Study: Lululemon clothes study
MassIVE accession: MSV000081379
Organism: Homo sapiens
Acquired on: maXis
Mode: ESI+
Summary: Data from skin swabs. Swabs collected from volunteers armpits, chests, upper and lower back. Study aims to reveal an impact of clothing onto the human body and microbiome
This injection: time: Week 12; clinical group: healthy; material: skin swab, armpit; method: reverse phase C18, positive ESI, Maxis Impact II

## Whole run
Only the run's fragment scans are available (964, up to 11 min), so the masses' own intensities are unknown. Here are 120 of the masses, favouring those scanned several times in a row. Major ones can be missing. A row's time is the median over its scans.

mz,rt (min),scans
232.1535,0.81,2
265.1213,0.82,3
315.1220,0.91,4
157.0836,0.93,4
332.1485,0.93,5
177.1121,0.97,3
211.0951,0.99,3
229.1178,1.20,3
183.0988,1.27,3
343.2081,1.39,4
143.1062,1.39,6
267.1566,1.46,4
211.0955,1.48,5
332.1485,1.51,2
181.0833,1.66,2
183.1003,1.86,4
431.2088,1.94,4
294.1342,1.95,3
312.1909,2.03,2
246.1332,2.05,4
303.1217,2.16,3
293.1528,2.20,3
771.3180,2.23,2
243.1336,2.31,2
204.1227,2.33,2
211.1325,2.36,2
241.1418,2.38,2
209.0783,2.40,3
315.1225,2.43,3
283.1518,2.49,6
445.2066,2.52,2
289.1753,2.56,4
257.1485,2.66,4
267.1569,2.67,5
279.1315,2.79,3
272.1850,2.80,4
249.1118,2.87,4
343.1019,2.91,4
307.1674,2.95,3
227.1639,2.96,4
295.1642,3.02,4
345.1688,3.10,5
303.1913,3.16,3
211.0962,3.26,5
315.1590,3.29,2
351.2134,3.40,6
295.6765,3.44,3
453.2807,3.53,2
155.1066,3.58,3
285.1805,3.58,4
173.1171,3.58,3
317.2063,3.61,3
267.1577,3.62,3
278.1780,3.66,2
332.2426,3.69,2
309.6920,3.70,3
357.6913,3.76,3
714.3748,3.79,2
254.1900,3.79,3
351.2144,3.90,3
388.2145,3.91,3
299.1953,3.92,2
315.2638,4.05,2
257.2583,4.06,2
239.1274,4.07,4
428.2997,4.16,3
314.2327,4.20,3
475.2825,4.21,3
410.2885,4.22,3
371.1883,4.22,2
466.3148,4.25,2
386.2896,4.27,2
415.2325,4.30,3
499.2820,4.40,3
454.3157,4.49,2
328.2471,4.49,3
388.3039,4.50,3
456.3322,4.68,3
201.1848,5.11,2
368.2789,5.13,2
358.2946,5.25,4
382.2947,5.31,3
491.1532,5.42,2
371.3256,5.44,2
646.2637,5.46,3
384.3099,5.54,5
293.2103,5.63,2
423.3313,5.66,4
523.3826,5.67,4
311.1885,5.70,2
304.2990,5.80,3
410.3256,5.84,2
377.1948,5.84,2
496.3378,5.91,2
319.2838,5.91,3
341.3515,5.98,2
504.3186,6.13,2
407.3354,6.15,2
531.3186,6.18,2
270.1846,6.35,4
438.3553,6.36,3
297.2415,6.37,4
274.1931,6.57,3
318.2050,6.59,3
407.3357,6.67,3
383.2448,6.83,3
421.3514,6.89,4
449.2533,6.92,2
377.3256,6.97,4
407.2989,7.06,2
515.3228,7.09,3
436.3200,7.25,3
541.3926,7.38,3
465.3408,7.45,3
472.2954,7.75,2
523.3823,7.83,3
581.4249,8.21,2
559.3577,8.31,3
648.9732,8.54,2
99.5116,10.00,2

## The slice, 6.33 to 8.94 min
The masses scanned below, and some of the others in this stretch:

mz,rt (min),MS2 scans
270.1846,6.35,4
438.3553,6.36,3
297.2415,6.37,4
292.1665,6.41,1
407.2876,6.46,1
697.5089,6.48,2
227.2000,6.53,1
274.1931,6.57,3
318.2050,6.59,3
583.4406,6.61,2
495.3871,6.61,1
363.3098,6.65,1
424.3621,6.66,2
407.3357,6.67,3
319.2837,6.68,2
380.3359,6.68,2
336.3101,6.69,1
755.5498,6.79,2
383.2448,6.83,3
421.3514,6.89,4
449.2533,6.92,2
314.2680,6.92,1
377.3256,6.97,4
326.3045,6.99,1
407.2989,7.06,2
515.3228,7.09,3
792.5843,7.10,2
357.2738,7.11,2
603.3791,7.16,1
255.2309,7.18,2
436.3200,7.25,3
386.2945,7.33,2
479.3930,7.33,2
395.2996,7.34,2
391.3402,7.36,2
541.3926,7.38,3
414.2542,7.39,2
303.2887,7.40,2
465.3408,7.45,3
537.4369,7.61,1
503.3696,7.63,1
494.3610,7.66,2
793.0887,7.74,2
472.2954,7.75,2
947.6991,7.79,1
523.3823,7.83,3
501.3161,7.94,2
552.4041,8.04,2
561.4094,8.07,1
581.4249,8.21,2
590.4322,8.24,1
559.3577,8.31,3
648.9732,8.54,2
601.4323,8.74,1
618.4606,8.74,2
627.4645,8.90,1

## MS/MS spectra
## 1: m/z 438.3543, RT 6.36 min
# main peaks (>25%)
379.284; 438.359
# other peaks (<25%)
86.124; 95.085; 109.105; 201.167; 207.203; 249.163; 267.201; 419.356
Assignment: Ion formula probably C26H48NO4+. A better scan would help confirm this.

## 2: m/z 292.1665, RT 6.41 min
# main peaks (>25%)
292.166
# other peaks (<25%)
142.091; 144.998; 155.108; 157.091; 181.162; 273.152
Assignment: Ion formula probably C18H23NNaO+. This ion alone may not settle the call.

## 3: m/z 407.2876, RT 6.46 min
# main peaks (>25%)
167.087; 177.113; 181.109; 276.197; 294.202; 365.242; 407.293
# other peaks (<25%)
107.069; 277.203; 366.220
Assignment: Neutral losses: C3H6 to 365.242. Small ions: 107.069 C4H11O3+.

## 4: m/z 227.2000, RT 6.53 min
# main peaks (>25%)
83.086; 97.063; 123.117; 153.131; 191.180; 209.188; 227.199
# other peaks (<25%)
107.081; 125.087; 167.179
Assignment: C14H27O2+; most likely C14H26O2 as [M+H]+. No structure assigned. Confidence 0.94. Likely class: Lactones.
Candidates for C14H26O2 [M+H]+, with the chance of each:
- delta-Tetradecalactone, CCCCCCCCCC1CCCC(=O)O1 (0.32)
- 5-(5-methylnonyl)oxolan-2-one, CCCCC(C)CCCCC1CCC(=O)O1 (0.17)
- gamma-Tetradecalactone, CCCCCCCCCCC1CCC(=O)O1 (0.14)
- something else (0.37)
Peak assignments:
- 83.086 C6H11+ loss of C8H16O2
- 97.063 C6H9O+ loss of C8H18O
- 123.117 C9H15+ loss of C5H12O2
- 167.179 C12H23+ loss of C2H4O2
- 191.180 C14H23+ loss of 2 H2O
- 209.188 C14H25O+ loss of H2O
- 227.199 C14H27O2+ precursor

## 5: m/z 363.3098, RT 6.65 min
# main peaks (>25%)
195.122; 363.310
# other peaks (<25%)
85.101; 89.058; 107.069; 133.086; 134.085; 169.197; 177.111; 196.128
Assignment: Ion formula C20H43O5+; adduct and structure open. Confidence 1.00. Likely class: Organooxygen compounds. Possibly formed in the source.
Peak assignments:
- 85.101 C6H13+
- 107.069 C4H11O3+
- 169.197 C12H25+ loss of C8H18O5
- 195.122 C8H19O5+ loss of C12H24
- 363.310 C20H43O5+ precursor

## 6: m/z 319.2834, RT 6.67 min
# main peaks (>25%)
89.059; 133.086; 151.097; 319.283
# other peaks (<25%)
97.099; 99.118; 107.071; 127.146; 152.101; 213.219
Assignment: Ion formula C18H39O4+; adduct and structure open. Confidence 0.99. Likely class: Organooxygen compounds.
Peak assignments:
- 99.118 C7H15+
- 107.071 C4H11O3+
- 151.097 C6H15O4+ loss of C12H24
- 213.219 C14H29O+ loss of C4H10O3
- 319.283 C18H39O4+ precursor

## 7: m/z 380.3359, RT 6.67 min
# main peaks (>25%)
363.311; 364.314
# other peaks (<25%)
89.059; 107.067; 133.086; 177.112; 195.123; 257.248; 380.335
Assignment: Likely 3,6,9,12-Tetraoxatetracosan-1-ol, CCCCCCCCCCCCOCCOCCOCCOCCO or a close isomer (C20H42O5, [M+NH4]+). Confidence 0.83.
Peak assignments:
- 195.123 C8H19O5+ loss of C12H27N
- 363.311 C20H43O5+ loss of NH3
- 380.335 C20H46NO5+ precursor

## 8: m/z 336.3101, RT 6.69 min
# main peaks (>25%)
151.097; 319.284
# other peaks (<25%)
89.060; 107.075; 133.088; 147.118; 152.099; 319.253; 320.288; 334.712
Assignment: Likely Triethylene Glycol Monododecyl Ether, CCCCCCCCCCCCOCCOCCOCCO or a close isomer (C18H38O4, [M+NH4]+). Confidence 0.75. Likely class: Organooxygen compounds. A better scan would help confirm this.
Peak assignments:
- 147.118 C11H15+
- 151.097 C6H15O4+ loss of C12H27N
- 319.284 C18H39O4+ loss of NH3

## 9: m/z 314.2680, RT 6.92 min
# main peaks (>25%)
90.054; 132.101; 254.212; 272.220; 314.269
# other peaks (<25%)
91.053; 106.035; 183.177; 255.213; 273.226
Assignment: C18H36NO3+; most likely C18H35NO3 as [M+H]+. No structure assigned. Confidence 0.97. Likely class: Carboxylic acids and derivatives.
Peak assignments:
- 90.054 C3H8NO2+
- 91.053 C7H7+
- 132.101 C6H14NO2+ loss of C12H22O
- 254.212 C15H28NO2+ loss of C3H8O
- 272.220 C15H30NO3+ loss of C3H6
- 314.269 C18H36NO3+ precursor

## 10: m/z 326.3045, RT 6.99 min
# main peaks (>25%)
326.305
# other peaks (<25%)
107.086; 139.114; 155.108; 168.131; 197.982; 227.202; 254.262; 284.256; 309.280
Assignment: Ion formula C20H40NO2+; adduct and structure open. Confidence 0.94.
Peak assignments:
- 107.086 C8H11+
- 139.114 C9H15O+ loss of C11H25NO
- 155.108 C9H15O2+ loss of C11H25N
- 227.202 C14H27O2+ loss of C6H13N
- 284.256 C17H34NO2+ loss of C3H6
- 309.280 C20H37O2+ loss of NH3
- 326.305 C20H40NO2+ precursor

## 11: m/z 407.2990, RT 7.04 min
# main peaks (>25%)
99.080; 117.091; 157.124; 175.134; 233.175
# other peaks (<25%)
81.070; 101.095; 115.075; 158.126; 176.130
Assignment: Ion formula C21H43O7+; adduct and structure open. Confidence 0.99. Likely class: Organooxygen compounds.
Candidates, with the chance of each:
- PPG (7), CC(O)COC(C)COC(C)COC(C)COC(C)COC(C)COC(C)CO as [M+H-H2O]+ (0.07)
- C=CCOCC(C)OCC(C)OCC(C)OCC(C)OCC(C)OCC(C)O as [M+H]+ (0.03)
- something else (0.90)
Peak assignments:
- 81.070 C6H9+
- 99.080 C6H11O+
- 101.095 C6H13O+
- 115.075 C6H11O2+
- 117.091 C6H13O2+
- 175.134 C9H19O3+
- 233.175 C12H25O4+ loss of C9H18O3

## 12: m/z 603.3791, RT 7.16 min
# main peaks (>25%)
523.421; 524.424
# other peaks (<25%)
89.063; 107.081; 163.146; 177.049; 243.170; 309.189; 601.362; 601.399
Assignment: Ion formula probably C28H59O11S+. This ion alone may not settle the call.

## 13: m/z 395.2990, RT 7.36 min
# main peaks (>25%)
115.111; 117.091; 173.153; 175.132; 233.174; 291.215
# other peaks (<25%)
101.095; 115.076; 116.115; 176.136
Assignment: C20H43O7+; most likely C20H42O7 as [M+H]+. No structure assigned. Confidence 0.95. Likely class: Organooxygen compounds.
Peak assignments:
- 101.095 C6H13O+
- 115.076 C6H11O2+
- 115.111 C7H15O+
- 117.091 C6H13O2+
- 173.153 C10H21O2+
- 175.132 C9H19O3+
- 233.174 C12H25O4+ loss of C8H18O3
- 291.215 C15H31O5+ loss of C5H12O2

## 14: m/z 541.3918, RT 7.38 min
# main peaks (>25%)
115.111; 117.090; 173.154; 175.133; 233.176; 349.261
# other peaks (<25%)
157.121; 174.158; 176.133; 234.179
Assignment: [M+H]+ of C27H56O10, probably PPG (9), CC(O)COC(C)COC(C)COC(C)COC(C)COC(C)COC(C)COC(C)COC(C)CO. Confidence 0.83. Likely class: Organooxygen compounds.
Candidates for C27H56O10 [M+H]+, with the chance of each:
- PPG (9), CC(O)COC(C)COC(C)COC(C)COC(C)COC(C)COC(C)COC(C)COC(C)CO (0.83)
- something else (0.17)
Peak assignments:
- 115.111 C7H15O+
- 117.090 C6H13O2+
- 157.121 C9H17O2+
- 173.154 C10H21O2+
- 175.133 C9H19O3+
- 233.176 C12H25O4+
- 349.261 C18H37O6+ loss of C9H20O4

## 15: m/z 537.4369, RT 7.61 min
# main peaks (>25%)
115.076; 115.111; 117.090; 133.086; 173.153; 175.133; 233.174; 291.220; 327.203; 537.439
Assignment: C29H61O8+; most likely C29H60O8 as [M+H]+. No structure assigned. Confidence 0.94.
Candidates for C29H60O8 [M+H]+, with the chance of each:
- CCCCCCCCCCCCCCCOCCOCCOCCOCCOCCOCCOCCO (0.26)
- CC(C)CCCC(C)CCCC(C)CCOCCOCCOCCOCCOCCOCCOCCO (0.04)
- something else (0.70)
Peak assignments:
- 115.076 C6H11O2+
- 115.111 C7H15O+
- 117.090 C6H13O2+
- 173.153 C10H21O2+
- 175.133 C9H19O3+
- 233.174 C12H25O4+
- 291.220 C15H31O5+
- 327.203 C14H31O8+
- 537.439 C29H61O8+ precursor

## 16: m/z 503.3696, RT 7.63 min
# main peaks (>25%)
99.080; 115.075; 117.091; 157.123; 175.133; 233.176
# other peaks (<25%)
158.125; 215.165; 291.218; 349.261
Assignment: Ranked ion formulas (unconfirmed): C26H51N2O7+, score 0.18.

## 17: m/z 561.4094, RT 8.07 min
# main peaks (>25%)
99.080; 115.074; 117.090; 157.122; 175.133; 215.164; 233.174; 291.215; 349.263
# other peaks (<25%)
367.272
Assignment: Unknown.

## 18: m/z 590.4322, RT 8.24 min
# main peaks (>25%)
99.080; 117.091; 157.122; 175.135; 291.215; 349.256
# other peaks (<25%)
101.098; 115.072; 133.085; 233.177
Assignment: Small ions: 101.098 C6H13O+.

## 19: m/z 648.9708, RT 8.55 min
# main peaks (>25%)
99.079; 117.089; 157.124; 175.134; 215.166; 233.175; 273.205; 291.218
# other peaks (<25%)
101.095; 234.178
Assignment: No annotation.

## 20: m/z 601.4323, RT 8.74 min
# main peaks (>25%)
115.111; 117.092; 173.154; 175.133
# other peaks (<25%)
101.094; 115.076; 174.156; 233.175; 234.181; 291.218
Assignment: Ranked ion formulas (unconfirmed): C33H61O9+, score 0.44.

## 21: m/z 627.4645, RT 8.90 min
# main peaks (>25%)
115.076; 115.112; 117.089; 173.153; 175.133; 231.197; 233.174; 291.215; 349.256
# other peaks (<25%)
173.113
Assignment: Not annotated.

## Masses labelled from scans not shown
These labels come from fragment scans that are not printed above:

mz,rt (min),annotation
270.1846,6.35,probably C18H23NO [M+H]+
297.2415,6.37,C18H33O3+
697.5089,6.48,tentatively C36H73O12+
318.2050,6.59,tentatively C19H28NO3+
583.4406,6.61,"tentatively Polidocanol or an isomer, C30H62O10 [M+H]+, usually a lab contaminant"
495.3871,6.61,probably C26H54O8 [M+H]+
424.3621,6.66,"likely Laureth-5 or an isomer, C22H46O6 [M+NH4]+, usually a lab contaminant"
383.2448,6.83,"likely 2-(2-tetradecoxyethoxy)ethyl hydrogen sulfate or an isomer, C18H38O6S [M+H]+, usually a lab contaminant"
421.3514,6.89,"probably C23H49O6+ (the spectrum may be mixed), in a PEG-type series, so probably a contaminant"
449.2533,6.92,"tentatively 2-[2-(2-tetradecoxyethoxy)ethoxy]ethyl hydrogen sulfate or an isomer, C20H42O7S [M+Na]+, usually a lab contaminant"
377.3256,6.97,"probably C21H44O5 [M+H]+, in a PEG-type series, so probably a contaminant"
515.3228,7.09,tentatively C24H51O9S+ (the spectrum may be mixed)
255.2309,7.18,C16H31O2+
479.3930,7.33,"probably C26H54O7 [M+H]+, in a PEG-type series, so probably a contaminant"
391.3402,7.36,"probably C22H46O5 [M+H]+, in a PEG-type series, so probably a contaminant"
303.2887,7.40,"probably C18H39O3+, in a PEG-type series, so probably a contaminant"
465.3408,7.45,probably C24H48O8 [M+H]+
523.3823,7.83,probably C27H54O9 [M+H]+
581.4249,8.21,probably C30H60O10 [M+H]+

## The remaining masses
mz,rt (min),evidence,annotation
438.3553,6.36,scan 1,tentatively C26H48NO4+
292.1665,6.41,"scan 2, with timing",probably [M+Na]+ of the molecule that gives 270.1846 (C18H23NO)
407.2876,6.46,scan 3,not assigned
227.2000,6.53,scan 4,probably C14H26O2 [M+H]+
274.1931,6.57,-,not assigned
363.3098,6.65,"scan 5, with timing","probably [M+H]+ of the molecule that gives 380.3359 (likely 3,6,9,12-Tetraoxatetracosan-1-ol or an isomer), usually a lab contaminant"
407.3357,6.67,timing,"probably [M+H]+ of the molecule that gives 424.3621 (likely Laureth-5 or an isomer), usually a lab contaminant"
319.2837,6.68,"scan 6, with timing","probably [M+H]+ of the molecule that gives 336.3101 (likely Triethylene Glycol Monododecyl Ether or an isomer), usually a lab contaminant"
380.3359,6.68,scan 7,"likely 3,6,9,12-Tetraoxatetracosan-1-ol or an isomer, C20H42O5 [M+NH4]+, usually a lab contaminant"
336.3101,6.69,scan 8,"likely Triethylene Glycol Monododecyl Ether or an isomer, C18H38O4 [M+NH4]+, usually a lab contaminant"
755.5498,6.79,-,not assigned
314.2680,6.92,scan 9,probably C18H35NO3 [M+H]+
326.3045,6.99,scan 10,C20H40NO2+
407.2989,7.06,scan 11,C21H43O7+
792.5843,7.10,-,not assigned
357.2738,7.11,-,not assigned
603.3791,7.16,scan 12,tentatively C28H59O11S+
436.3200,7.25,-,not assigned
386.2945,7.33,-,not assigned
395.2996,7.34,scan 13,probably C20H42O7 [M+H]+
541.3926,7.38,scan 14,"likely PPG (9), C27H56O10 [M+H]+, usually a lab contaminant"
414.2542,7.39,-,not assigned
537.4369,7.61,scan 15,probably C29H60O8 [M+H]+
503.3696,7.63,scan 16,not assigned
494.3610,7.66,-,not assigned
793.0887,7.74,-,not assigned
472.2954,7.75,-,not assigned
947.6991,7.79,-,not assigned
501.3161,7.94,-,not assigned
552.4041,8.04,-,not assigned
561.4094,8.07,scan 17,not assigned
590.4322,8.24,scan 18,not assigned
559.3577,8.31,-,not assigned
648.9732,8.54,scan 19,not assigned
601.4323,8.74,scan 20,not assigned
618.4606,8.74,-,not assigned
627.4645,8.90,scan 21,not assigned

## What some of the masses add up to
- At 6.35 min, 2 masses probably come from one molecule, C18H23NO: 270.1846 [M+H]+ and 292.1665 [M+Na]+.
- At 6.66 min, 2 masses probably come from one molecule, likely Laureth-5 or an isomer (C22H46O6), usually a lab contaminant: 424.3621 [M+NH4]+ and 407.3357 [M+H]+.
- At 6.68 min, 2 masses probably come from one molecule, likely 3,6,9,12-Tetraoxatetracosan-1-ol or an isomer (C20H42O5), usually a lab contaminant: 380.3359 [M+NH4]+ and 363.3098 [M+H]+.
- At 6.69 min, 2 masses probably come from one molecule, likely Triethylene Glycol Monododecyl Ether or an isomer (C18H38O4), usually a lab contaminant: 336.3101 [M+NH4]+ and 319.2837 [M+H]+.